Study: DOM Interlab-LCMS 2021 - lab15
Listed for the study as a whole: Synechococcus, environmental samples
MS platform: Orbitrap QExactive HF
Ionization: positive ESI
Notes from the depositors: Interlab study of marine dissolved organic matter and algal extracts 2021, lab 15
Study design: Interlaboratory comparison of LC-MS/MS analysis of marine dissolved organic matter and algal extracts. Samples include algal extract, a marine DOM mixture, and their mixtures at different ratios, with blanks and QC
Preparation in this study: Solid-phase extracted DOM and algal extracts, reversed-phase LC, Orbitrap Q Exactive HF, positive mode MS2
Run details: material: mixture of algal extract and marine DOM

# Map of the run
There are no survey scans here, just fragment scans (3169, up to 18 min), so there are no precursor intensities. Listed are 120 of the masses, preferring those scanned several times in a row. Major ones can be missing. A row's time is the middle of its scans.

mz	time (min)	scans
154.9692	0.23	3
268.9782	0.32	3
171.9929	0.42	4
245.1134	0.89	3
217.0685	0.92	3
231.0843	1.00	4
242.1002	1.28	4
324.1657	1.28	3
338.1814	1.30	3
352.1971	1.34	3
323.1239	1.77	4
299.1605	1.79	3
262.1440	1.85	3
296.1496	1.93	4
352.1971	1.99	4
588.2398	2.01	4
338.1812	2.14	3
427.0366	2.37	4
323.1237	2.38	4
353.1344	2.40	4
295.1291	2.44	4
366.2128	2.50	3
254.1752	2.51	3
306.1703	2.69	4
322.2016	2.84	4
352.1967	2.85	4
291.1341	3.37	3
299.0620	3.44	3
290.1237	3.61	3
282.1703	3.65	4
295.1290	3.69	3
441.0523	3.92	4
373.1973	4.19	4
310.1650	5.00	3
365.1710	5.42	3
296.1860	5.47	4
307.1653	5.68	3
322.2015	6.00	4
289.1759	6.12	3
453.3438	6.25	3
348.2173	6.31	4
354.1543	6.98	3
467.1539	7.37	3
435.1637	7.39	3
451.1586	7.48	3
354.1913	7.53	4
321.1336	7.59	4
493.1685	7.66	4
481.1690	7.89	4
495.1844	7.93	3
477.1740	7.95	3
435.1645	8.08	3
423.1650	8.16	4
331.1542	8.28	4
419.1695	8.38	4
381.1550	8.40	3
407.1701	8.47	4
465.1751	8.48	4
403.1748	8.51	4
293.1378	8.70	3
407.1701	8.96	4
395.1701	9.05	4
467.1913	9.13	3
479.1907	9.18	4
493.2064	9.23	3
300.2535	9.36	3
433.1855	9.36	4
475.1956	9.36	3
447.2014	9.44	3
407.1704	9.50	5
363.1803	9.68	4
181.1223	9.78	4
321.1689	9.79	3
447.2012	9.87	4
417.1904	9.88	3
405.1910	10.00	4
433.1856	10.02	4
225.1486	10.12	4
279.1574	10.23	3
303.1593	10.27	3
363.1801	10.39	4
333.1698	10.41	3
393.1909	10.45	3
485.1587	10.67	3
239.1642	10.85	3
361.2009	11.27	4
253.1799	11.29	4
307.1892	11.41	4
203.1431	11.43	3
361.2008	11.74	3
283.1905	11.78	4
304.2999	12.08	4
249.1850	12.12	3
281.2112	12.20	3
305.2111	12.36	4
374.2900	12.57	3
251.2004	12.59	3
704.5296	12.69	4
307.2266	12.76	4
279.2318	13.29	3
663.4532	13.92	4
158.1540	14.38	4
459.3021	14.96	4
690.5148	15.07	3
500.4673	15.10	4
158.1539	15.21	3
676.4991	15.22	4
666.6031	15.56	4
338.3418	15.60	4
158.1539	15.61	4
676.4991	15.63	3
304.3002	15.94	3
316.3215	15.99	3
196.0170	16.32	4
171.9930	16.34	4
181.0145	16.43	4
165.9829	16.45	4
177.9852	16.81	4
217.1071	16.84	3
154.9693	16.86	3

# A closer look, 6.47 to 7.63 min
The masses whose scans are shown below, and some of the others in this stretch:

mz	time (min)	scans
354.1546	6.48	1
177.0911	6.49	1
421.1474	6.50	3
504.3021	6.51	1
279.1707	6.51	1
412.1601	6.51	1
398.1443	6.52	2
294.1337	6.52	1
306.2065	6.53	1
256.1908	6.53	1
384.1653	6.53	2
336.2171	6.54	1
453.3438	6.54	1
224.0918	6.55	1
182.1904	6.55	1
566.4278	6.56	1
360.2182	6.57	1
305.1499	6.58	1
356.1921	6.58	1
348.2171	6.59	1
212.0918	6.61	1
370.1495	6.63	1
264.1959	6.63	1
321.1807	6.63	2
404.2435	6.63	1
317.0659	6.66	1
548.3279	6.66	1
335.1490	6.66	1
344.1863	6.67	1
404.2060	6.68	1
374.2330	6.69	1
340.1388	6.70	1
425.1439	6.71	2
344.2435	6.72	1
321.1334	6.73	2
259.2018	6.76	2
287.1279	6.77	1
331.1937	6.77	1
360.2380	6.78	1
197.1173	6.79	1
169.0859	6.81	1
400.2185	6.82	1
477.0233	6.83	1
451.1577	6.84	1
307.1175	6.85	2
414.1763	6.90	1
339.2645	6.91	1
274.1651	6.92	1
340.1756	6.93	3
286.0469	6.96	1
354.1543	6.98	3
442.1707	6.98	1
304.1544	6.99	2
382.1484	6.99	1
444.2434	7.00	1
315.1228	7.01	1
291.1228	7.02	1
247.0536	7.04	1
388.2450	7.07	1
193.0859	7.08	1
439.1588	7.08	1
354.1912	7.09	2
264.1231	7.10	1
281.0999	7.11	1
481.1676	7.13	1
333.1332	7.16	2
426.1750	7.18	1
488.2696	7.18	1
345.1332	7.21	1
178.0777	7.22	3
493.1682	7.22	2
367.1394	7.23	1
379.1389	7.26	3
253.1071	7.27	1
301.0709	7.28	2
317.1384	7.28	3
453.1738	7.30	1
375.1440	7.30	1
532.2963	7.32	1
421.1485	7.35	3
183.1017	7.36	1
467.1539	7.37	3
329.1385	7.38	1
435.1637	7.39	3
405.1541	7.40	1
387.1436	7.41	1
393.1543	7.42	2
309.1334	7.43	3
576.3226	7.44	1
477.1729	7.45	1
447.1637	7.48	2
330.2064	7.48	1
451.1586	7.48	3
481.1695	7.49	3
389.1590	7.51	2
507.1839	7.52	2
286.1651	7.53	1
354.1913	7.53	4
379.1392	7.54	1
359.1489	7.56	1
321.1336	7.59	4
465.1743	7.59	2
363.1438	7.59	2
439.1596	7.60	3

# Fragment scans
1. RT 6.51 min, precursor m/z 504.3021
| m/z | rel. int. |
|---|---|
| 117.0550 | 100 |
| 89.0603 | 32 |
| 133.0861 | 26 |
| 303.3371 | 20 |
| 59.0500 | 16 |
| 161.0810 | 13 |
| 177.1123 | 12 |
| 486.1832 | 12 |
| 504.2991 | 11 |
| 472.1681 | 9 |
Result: The ion is C21H46NO12+. This scan alone may not settle the call.
Structure candidates for C21H42O12 [M+NH4]+, most likely first:
O=C(O)CCOCCOCCOCCOCCOCCOCCOCCOCCOCCO (0.11)
COC(=O)COCCOCCOCCOCCOCCOCCOCCOCCOCCO (0.04)
other (0.85)
Peak assignments:
59.0500 = C3H7O+
89.0603 = C4H9O2+
117.0550 = C5H9O3+
133.0861 = C6H13O3+
161.0810 = C7H13O4+
177.1123 = C8H17O4+
504.2991 = precursor

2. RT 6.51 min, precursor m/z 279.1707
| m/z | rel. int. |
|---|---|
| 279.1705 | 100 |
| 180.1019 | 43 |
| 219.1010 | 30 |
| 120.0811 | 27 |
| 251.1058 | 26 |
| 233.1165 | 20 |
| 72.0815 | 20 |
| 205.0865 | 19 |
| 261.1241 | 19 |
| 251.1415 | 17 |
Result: Low-mass fragments fit 120.0811 C8H10N+. Commonly read as 120.0811 (phenylalanine immonium), though other structures fit.

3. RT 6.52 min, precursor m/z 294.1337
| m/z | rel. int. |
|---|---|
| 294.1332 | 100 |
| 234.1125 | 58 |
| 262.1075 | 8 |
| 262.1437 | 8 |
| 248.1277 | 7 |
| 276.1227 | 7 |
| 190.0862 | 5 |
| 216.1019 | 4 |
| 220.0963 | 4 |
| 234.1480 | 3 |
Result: Likely formula C15H19NO5 ([M+H]+, ion C15H20NO5+).
Peak assignments:
190.0862 = C11H12NO2+
216.1019 = C13H14NO2+
234.1125 = C13H16NO3+
262.1075 = C14H16NO4+
294.1332 = precursor

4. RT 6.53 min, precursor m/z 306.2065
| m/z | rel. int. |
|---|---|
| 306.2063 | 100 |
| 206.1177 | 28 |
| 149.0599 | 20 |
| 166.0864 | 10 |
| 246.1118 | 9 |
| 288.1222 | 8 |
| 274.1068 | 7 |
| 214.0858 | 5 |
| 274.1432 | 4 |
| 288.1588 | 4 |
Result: Likely formula C18H27NO3 ([M+H]+, ion C18H28NO3+).
Structure candidates for C18H27NO3 [M+H]+, most likely first:
CC1(C)CC(O)CC(C)(C)N1CCOC(=O)c1ccccc1 (in silico) (0.13)
other (0.87)
Peak assignments:
149.0599 = C9H9O2+
166.0864 = C9H12NO2+
206.1177 = C12H16NO2+
306.2063 = precursor

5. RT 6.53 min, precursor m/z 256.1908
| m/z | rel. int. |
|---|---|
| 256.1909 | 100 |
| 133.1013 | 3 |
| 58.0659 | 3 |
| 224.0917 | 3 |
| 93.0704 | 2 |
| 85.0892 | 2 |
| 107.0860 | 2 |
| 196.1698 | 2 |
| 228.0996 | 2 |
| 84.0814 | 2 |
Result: The ion is C14H26NO3+.
Peak assignments:
58.0659 = C3H8N+
84.0814 = C5H10N+
93.0704 = C7H9+
107.0860 = C8H11+
133.1013 = C10H13+
196.1698 = C12H22NO+
256.1909 = precursor

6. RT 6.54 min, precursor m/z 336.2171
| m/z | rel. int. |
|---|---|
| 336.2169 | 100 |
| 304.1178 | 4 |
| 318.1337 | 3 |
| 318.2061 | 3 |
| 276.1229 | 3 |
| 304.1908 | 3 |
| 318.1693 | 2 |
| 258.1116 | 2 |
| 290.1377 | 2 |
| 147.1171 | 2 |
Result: Best ion formula, uncertain: C19H30NO4+.

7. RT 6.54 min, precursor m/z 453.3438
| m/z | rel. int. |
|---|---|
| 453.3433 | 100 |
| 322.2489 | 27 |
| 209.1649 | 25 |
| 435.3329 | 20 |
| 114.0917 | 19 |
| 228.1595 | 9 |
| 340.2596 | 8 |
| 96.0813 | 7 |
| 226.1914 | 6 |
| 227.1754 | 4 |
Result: The ion is C24H45N4O4+. Likely class: Lactams.
Peak assignments:
96.0813 = C6H10N+
114.0917 = C6H12NO+
209.1649 = C12H21N2O+
226.1914 = C12H24N3O+
227.1754 = C12H23N2O2+
228.1595 = C12H22NO3+
322.2489 = C18H32N3O2+
340.2596 = C18H34N3O3+
435.3329 = C24H43N4O3+
453.3433 = precursor

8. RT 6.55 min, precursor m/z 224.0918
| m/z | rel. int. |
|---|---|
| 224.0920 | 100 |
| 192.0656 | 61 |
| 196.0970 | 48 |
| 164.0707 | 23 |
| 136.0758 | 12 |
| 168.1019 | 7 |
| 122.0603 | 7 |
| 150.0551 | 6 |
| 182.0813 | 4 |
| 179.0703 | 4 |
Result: The ion is C11H14NO4+.
Peak assignments:
122.0603 = C7H8NO+
136.0758 = C8H10NO+
150.0551 = C8H8NO2+
164.0707 = C9H10NO2+
168.1019 = C9H14NO2+
179.0703 = C10H11O3+
182.0813 = C9H12NO3+
192.0656 = C10H10NO3+
196.0970 = C10H14NO3+
224.0920 = precursor

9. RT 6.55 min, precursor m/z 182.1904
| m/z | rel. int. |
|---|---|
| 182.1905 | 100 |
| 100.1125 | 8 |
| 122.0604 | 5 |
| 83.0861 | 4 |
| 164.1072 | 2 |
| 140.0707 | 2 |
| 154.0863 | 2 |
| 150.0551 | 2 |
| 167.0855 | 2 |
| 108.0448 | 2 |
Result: The ion is C12H24N+.

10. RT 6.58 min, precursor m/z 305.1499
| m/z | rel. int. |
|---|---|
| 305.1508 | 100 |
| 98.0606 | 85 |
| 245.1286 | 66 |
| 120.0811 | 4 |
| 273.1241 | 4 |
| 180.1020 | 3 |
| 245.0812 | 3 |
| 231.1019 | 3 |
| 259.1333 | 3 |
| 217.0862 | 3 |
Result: Likely formula C16H20N2O4 ([M+H]+, ion C16H21N2O4+). Likely class: Carboxylic acids and derivatives.
Structure candidates, most likely first:
CNC(CCC(=O)O)C(=O)NC(Cc1ccccc1)C(=O)OC as [M+H-H2O]+ (0.08)
COC(=O)C(Cc1ccccc1)NC(=O)C1CCC(=O)N1C as [M+H]+ (in silico) (0.03)
other (0.89)
Peak assignments:
98.0606 = C5H8NO+
120.0811 = C8H10N+
245.1286 = C14H17N2O2+
273.1241 = C15H17N2O3+
305.1508 = precursor

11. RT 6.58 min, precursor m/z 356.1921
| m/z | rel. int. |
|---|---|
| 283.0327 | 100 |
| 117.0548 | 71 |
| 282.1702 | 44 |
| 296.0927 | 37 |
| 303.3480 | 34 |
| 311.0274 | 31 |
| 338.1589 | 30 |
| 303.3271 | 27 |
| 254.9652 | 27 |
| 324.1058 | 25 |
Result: Low-mass fragments fit 117.0548 C5H9O3+.

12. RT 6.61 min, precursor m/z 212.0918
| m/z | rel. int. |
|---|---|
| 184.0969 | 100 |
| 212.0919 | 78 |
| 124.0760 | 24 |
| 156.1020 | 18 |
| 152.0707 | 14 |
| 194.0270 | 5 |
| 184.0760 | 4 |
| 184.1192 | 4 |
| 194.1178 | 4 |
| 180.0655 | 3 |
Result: The ion is C10H14NO4+.
Peak assignments:
124.0760 = C7H10NO+
152.0707 = C8H10NO2+
156.1020 = C8H14NO2+
184.0969 = C9H14NO3+
212.0919 = precursor

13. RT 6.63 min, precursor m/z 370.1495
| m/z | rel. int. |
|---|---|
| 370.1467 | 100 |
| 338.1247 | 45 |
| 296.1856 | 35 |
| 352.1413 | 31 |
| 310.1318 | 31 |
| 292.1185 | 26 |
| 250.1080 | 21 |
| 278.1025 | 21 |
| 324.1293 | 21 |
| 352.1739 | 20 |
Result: The ion is C17H24NO8+.
Peak assignments:
250.1080 = C13H16NO4+
278.1025 = C14H16NO5+
292.1185 = C15H18NO5+
338.1247 = C16H20NO7+
370.1467 = precursor

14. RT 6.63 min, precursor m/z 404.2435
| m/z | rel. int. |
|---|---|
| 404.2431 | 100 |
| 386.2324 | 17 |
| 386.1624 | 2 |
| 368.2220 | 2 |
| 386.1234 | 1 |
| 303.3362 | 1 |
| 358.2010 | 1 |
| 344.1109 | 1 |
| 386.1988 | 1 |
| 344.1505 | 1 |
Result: Likely formula C23H33NO5 ([M+H]+, ion C23H34NO5+).
Peak assignments:
368.2220 = C23H30NO3+
386.2324 = C23H32NO4+
404.2431 = precursor

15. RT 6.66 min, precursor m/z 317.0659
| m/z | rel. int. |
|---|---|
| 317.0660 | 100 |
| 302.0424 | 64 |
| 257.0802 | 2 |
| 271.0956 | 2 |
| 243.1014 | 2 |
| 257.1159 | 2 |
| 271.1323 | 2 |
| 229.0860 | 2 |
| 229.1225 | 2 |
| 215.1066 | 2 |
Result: The ion is C16H13O7+.
Peak assignments:
302.0424 = C15H10O7+•
317.0660 = precursor

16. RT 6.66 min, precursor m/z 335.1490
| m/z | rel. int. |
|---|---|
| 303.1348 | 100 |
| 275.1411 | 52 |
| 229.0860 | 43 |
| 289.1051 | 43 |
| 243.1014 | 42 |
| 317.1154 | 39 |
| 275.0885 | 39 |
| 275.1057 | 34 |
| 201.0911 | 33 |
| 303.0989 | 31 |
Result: Best ion formula, uncertain: C18H23O6+.

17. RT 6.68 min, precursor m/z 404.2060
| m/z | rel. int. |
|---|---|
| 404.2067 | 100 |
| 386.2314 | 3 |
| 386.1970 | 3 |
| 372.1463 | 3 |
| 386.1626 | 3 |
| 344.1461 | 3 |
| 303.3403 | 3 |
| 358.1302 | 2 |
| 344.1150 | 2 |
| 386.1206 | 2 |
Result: Neutral losses: H2O to 386.1970.

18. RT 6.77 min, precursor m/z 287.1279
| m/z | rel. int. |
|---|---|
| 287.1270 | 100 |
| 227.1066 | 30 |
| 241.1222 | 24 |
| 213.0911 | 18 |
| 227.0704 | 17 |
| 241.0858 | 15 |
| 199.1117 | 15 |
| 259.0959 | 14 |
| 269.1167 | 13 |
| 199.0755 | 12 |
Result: The ion is C17H19O4+.
Peak assignments:
199.0755 = C13H11O2+
199.1117 = C14H15O+
213.0911 = C14H13O2+
227.0704 = C14H11O3+
227.1066 = C15H15O2+
241.0858 = C15H13O3+
241.1222 = C16H17O2+
287.1270 = precursor

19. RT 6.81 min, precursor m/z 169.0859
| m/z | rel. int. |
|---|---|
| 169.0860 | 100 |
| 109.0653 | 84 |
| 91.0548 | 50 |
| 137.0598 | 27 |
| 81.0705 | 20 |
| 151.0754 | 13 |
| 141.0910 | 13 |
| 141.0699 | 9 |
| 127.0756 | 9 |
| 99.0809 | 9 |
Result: The ion is C9H13O3+.
Peak assignments:
81.0705 = C6H9+
91.0548 = C7H7+
99.0809 = C6H11O+
109.0653 = C7H9O+
127.0756 = C7H11O2+
137.0598 = C8H9O2+
141.0910 = C8H13O2+
151.0754 = C9H11O2+
169.0860 = precursor

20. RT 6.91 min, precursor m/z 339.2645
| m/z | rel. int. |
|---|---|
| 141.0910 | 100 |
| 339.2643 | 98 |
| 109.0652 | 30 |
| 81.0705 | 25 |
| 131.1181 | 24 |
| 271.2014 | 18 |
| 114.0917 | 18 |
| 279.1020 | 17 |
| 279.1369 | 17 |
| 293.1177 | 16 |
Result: Best ion formula, uncertain: C19H35N2O3+.
Peak assignments:
81.0705 = C6H9+
109.0652 = C7H9O+
114.0917 = C6H12NO+
131.1181 = C6H15N2O+
141.0910 = C8H13O2+
271.2014 = C14H27N2O3+
339.2643 = precursor

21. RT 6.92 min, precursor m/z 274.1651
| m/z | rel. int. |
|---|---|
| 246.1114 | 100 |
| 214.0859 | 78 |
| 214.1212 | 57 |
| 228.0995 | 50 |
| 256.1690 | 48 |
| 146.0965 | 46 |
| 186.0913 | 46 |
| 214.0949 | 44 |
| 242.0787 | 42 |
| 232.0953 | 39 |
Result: Unassigned.

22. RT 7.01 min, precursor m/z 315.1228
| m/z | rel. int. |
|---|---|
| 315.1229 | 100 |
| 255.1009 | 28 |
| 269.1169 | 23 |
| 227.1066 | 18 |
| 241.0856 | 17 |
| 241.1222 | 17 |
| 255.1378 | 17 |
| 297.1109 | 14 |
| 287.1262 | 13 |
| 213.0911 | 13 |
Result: The ion is C18H19O5+.
Peak assignments:
213.0911 = C14H13O2+
227.1066 = C15H15O2+
241.0856 = C15H13O3+
241.1222 = C16H17O2+
269.1169 = C17H17O3+
315.1229 = precursor

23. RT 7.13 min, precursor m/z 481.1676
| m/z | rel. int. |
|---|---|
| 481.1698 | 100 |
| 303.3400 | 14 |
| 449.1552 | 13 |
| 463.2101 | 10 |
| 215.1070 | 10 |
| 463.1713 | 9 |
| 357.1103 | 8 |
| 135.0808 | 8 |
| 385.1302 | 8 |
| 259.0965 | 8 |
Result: Best ion formula, uncertain: C21H30NaO11+. Another ion of the same compound would help confirm this.

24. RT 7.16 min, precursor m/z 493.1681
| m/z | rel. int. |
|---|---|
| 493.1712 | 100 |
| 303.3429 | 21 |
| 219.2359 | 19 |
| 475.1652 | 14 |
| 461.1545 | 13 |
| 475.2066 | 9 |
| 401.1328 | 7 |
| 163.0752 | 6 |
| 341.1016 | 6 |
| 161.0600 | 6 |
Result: Unknown.

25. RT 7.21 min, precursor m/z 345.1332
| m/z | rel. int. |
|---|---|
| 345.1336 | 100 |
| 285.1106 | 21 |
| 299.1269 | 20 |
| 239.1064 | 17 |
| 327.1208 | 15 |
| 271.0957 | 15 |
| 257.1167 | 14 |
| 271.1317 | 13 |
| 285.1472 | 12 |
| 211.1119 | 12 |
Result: The ion is C19H21O6+.
Peak assignments:
211.1119 = C15H15O+
239.1064 = C16H15O2+
345.1336 = precursor

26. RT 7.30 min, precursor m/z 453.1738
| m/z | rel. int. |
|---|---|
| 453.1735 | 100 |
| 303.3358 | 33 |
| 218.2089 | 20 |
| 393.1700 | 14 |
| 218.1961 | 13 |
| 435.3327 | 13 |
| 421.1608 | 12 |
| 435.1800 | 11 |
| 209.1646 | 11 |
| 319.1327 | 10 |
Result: Not annotated.

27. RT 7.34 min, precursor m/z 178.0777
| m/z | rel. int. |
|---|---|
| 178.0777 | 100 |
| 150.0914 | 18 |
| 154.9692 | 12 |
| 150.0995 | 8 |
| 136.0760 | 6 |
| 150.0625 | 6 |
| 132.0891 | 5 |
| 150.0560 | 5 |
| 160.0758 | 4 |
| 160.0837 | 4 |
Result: No annotation.

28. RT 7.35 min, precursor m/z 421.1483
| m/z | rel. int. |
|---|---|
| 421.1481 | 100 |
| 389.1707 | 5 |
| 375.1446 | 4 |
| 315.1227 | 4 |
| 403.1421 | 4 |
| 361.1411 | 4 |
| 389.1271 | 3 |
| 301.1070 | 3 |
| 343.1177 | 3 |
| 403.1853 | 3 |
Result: Best ion formula, uncertain: C21H25O9+. This scan alone may not settle the call.
Peak assignments:
301.1070 = C17H17O5+
315.1227 = C18H19O5+
343.1177 = C19H19O6+
375.1446 = C20H23O7+
421.1481 = precursor

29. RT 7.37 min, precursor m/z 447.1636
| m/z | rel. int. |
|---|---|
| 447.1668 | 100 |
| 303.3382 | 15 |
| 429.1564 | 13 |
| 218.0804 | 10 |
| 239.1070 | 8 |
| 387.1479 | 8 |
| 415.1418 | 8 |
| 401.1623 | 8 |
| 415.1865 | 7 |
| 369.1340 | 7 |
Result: Best ion formula, uncertain: C23H27O9+. This scan alone may not settle the call.
Peak assignments:
239.1070 = C16H15O2+
369.1340 = C21H21O6+
429.1564 = C23H25O8+
447.1668 = precursor

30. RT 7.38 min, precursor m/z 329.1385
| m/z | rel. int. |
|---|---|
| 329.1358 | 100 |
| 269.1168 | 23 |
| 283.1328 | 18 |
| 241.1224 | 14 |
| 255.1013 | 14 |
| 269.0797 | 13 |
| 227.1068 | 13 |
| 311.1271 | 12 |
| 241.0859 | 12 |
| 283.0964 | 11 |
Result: Neutral losses: CH2O2 to 283.1328, C2H6O to 283.0964.

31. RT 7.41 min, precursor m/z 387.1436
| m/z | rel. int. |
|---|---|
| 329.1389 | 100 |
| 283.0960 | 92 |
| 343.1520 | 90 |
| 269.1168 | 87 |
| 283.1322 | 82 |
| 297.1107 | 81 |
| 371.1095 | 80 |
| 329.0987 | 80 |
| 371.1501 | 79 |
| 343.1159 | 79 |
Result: Best ion formula, uncertain: C21H23O7+. Another ion of the same compound would help confirm this.
Peak assignments:
329.1389 = C19H21O5+

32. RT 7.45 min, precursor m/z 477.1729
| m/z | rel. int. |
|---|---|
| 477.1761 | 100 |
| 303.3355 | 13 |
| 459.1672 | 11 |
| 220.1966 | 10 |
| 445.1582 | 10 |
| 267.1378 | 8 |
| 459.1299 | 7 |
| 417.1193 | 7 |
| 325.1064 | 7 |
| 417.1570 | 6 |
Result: Likely formula C22H30O10 ([M+Na]+, ion C22H30NaO10+).

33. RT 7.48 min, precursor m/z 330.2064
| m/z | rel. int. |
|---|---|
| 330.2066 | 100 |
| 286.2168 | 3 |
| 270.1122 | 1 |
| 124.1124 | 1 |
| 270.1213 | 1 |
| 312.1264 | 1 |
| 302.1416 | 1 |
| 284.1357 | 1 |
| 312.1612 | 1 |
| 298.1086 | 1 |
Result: The ion is C20H28NO3+.

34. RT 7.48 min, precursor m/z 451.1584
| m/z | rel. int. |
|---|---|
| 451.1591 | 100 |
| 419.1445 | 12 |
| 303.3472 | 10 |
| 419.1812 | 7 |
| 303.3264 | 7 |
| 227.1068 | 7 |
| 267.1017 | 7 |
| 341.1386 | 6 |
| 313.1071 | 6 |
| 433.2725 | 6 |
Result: Best ion formula, uncertain: C22H27O10+. This scan alone may not settle the call.
Peak assignments:
227.1068 = C15H15O2+
267.1017 = C17H15O3+
313.1071 = C18H17O5+
341.1386 = C20H21O5+
451.1591 = precursor

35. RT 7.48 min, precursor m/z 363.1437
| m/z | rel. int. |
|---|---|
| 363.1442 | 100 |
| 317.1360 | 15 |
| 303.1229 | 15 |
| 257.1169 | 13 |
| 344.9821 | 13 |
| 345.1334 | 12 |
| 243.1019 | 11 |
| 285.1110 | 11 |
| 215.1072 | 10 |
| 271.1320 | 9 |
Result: Likely formula C19H22O7 ([M+H]+, ion C19H23O7+).
Peak assignments:
215.1072 = C14H15O2+
243.1019 = C15H15O3+
257.1169 = C16H17O3+
303.1229 = C17H19O5+
345.1334 = C19H21O6+
363.1442 = precursor

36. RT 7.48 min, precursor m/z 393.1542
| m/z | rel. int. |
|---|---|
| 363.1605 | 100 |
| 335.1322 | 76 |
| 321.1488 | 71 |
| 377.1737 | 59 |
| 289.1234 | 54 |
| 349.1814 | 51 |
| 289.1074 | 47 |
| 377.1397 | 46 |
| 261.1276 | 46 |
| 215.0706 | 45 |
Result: Best ion formula, uncertain: C20H25O8+.
Structure candidates for C20H24O8 [M+H]+, most likely first:
10-epi-Eupatoroxin, C=C1C(=O)OC2C1C(OC(=O)C(C)=CC)CC1(CO1)C1C(O)C3OC3(C)C21O (0.20)
other (0.80)
Peak assignments:
215.0706 = C13H11O3+
261.1276 = C19H17O+
289.1074 = C16H17O5+

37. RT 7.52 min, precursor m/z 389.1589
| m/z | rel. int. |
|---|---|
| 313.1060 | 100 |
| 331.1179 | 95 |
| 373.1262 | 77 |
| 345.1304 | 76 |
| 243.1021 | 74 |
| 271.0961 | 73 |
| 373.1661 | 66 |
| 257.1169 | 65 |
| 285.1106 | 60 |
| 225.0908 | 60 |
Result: Reads as metal adduct ion.

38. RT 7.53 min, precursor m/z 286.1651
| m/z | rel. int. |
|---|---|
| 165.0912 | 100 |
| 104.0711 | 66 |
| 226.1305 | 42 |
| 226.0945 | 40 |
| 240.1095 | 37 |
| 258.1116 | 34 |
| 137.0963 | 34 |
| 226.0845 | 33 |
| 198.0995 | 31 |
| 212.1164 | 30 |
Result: Low-mass fragments fit 137.0963 C9H13O+, 104.0711 C4H10NO2+.

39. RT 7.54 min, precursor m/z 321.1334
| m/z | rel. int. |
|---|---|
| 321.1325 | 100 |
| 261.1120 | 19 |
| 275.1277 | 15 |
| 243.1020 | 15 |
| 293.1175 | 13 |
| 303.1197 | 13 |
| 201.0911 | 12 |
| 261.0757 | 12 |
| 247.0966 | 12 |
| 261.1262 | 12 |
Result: Likely formula C17H20O6 ([M+H]+, ion C17H21O6+).
Peak assignments:
201.0911 = C13H13O2+
243.1020 = C15H15O3+
247.0966 = C14H15O4+
261.0757 = C14H13O5+
261.1120 = C15H17O4+
275.1277 = C16H19O4+
321.1325 = precursor

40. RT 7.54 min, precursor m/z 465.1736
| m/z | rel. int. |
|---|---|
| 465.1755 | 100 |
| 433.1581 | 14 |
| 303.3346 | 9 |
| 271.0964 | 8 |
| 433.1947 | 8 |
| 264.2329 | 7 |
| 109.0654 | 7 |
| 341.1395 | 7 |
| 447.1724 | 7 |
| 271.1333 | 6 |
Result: Low-mass fragments fit 109.0654 C7H9O+.

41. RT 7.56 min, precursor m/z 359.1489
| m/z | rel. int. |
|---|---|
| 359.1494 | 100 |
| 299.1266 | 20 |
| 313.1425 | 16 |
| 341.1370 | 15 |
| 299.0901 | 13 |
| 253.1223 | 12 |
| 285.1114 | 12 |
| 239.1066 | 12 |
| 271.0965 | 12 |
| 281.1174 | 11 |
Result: The ion is C20H23O6+.
Peak assignments:
239.1066 = C16H15O2+
253.1223 = C17H17O2+
271.0965 = C16H15O4+
281.1174 = C18H17O3+
359.1494 = precursor

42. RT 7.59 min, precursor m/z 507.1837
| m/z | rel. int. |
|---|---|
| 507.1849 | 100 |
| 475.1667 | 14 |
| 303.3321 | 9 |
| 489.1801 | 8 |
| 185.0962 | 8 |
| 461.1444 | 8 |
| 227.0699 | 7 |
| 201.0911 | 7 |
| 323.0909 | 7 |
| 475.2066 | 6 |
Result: Best ion formula, uncertain: C23H32NaO11+. This scan alone may not settle the call.
Peak assignments:
185.0962 = C13H13O+
201.0911 = C13H13O2+
227.0699 = C14H11O3+
461.1444 = C21H26NaO10+
507.1849 = precursor

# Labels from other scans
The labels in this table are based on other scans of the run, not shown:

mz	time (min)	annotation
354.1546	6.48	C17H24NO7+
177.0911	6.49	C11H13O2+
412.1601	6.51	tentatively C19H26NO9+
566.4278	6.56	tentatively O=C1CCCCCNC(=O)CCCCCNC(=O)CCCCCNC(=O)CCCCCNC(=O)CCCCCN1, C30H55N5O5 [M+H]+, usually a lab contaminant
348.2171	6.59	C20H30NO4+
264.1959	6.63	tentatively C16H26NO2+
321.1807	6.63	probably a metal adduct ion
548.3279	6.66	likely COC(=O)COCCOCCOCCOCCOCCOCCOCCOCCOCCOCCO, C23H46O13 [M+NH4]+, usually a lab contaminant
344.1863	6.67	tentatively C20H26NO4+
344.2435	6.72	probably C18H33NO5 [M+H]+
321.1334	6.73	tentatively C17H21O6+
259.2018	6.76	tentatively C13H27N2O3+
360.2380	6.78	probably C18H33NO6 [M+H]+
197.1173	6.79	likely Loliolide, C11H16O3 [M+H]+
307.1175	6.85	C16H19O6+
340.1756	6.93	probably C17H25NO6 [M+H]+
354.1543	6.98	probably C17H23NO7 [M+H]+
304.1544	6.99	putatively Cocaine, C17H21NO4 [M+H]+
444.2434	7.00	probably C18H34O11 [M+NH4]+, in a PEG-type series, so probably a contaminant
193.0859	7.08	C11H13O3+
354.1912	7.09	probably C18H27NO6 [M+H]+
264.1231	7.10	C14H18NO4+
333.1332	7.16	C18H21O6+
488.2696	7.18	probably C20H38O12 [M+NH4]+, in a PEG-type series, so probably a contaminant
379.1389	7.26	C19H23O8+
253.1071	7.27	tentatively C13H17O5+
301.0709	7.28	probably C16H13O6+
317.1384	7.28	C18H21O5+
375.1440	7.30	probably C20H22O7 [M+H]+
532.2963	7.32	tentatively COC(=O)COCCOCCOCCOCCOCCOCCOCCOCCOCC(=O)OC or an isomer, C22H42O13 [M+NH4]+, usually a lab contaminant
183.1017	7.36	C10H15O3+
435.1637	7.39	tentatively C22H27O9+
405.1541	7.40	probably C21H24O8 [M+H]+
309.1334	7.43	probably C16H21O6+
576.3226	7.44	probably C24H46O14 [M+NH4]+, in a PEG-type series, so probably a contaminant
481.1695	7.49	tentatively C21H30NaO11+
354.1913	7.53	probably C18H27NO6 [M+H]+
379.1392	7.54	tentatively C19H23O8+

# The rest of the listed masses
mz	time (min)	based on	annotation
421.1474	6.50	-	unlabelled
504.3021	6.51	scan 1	probably C21H46NO12+
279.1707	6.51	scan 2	unlabelled
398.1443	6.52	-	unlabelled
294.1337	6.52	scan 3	probably C15H19NO5 [M+H]+
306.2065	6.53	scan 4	probably C18H27NO3 [M+H]+
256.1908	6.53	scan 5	C14H26NO3+
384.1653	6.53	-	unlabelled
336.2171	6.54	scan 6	tentatively C19H30NO4+
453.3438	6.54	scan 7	C24H45N4O4+
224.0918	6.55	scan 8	C11H14NO4+
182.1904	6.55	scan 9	probably C12H24N+
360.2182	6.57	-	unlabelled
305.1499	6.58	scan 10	probably C16H20N2O4 [M+H]+
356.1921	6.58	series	likely a PEG-type polymer or detergent, one of a series 44.026 Da apart in neutral mass
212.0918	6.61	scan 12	C10H14NO4+
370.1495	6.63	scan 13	C17H24NO8+
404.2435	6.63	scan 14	probably C23H33NO5 [M+H]+
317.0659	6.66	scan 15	C16H13O7+
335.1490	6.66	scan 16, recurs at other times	tentatively C18H23O6+ (perhaps background, or a peak's tail)
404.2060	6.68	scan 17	unlabelled
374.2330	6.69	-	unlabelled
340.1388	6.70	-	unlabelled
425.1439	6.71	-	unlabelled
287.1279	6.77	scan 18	C17H19O4+
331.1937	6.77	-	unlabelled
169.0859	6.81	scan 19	C9H13O3+
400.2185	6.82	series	likely a PEG-type polymer or detergent, one of a series 44.026 Da apart in neutral mass
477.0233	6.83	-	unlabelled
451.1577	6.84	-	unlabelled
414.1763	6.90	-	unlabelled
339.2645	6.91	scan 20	tentatively C19H35N2O3+
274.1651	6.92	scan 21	unlabelled
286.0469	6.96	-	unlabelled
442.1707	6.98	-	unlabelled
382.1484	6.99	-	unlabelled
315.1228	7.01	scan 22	C18H19O5+
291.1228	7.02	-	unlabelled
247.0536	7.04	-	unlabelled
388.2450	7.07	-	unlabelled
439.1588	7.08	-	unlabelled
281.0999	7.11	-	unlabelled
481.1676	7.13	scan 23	tentatively C21H30NaO11+
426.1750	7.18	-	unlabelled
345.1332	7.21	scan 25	C19H21O6+
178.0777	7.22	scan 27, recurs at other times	unlabelled (perhaps background, or a peak's tail)
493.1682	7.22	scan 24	unlabelled
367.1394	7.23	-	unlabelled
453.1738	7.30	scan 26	unlabelled
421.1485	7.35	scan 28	tentatively C21H25O9+
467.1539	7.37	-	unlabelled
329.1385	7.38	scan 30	unlabelled
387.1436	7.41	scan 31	tentatively C21H23O7+
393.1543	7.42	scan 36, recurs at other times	tentatively C20H25O8+ (perhaps background, or a peak's tail)
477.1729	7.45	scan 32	probably C22H30O10 [M+Na]+
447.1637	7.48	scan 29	tentatively C23H27O9+
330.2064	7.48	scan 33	probably C20H28NO3+
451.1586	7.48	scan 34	tentatively C22H27O10+
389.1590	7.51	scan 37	probably a metal adduct ion
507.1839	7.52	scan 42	tentatively C23H32NaO11+
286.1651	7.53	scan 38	unlabelled
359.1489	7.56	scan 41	C20H23O6+
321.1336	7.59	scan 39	probably C17H20O6 [M+H]+
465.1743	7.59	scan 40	unlabelled
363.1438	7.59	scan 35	probably C19H22O7 [M+H]+
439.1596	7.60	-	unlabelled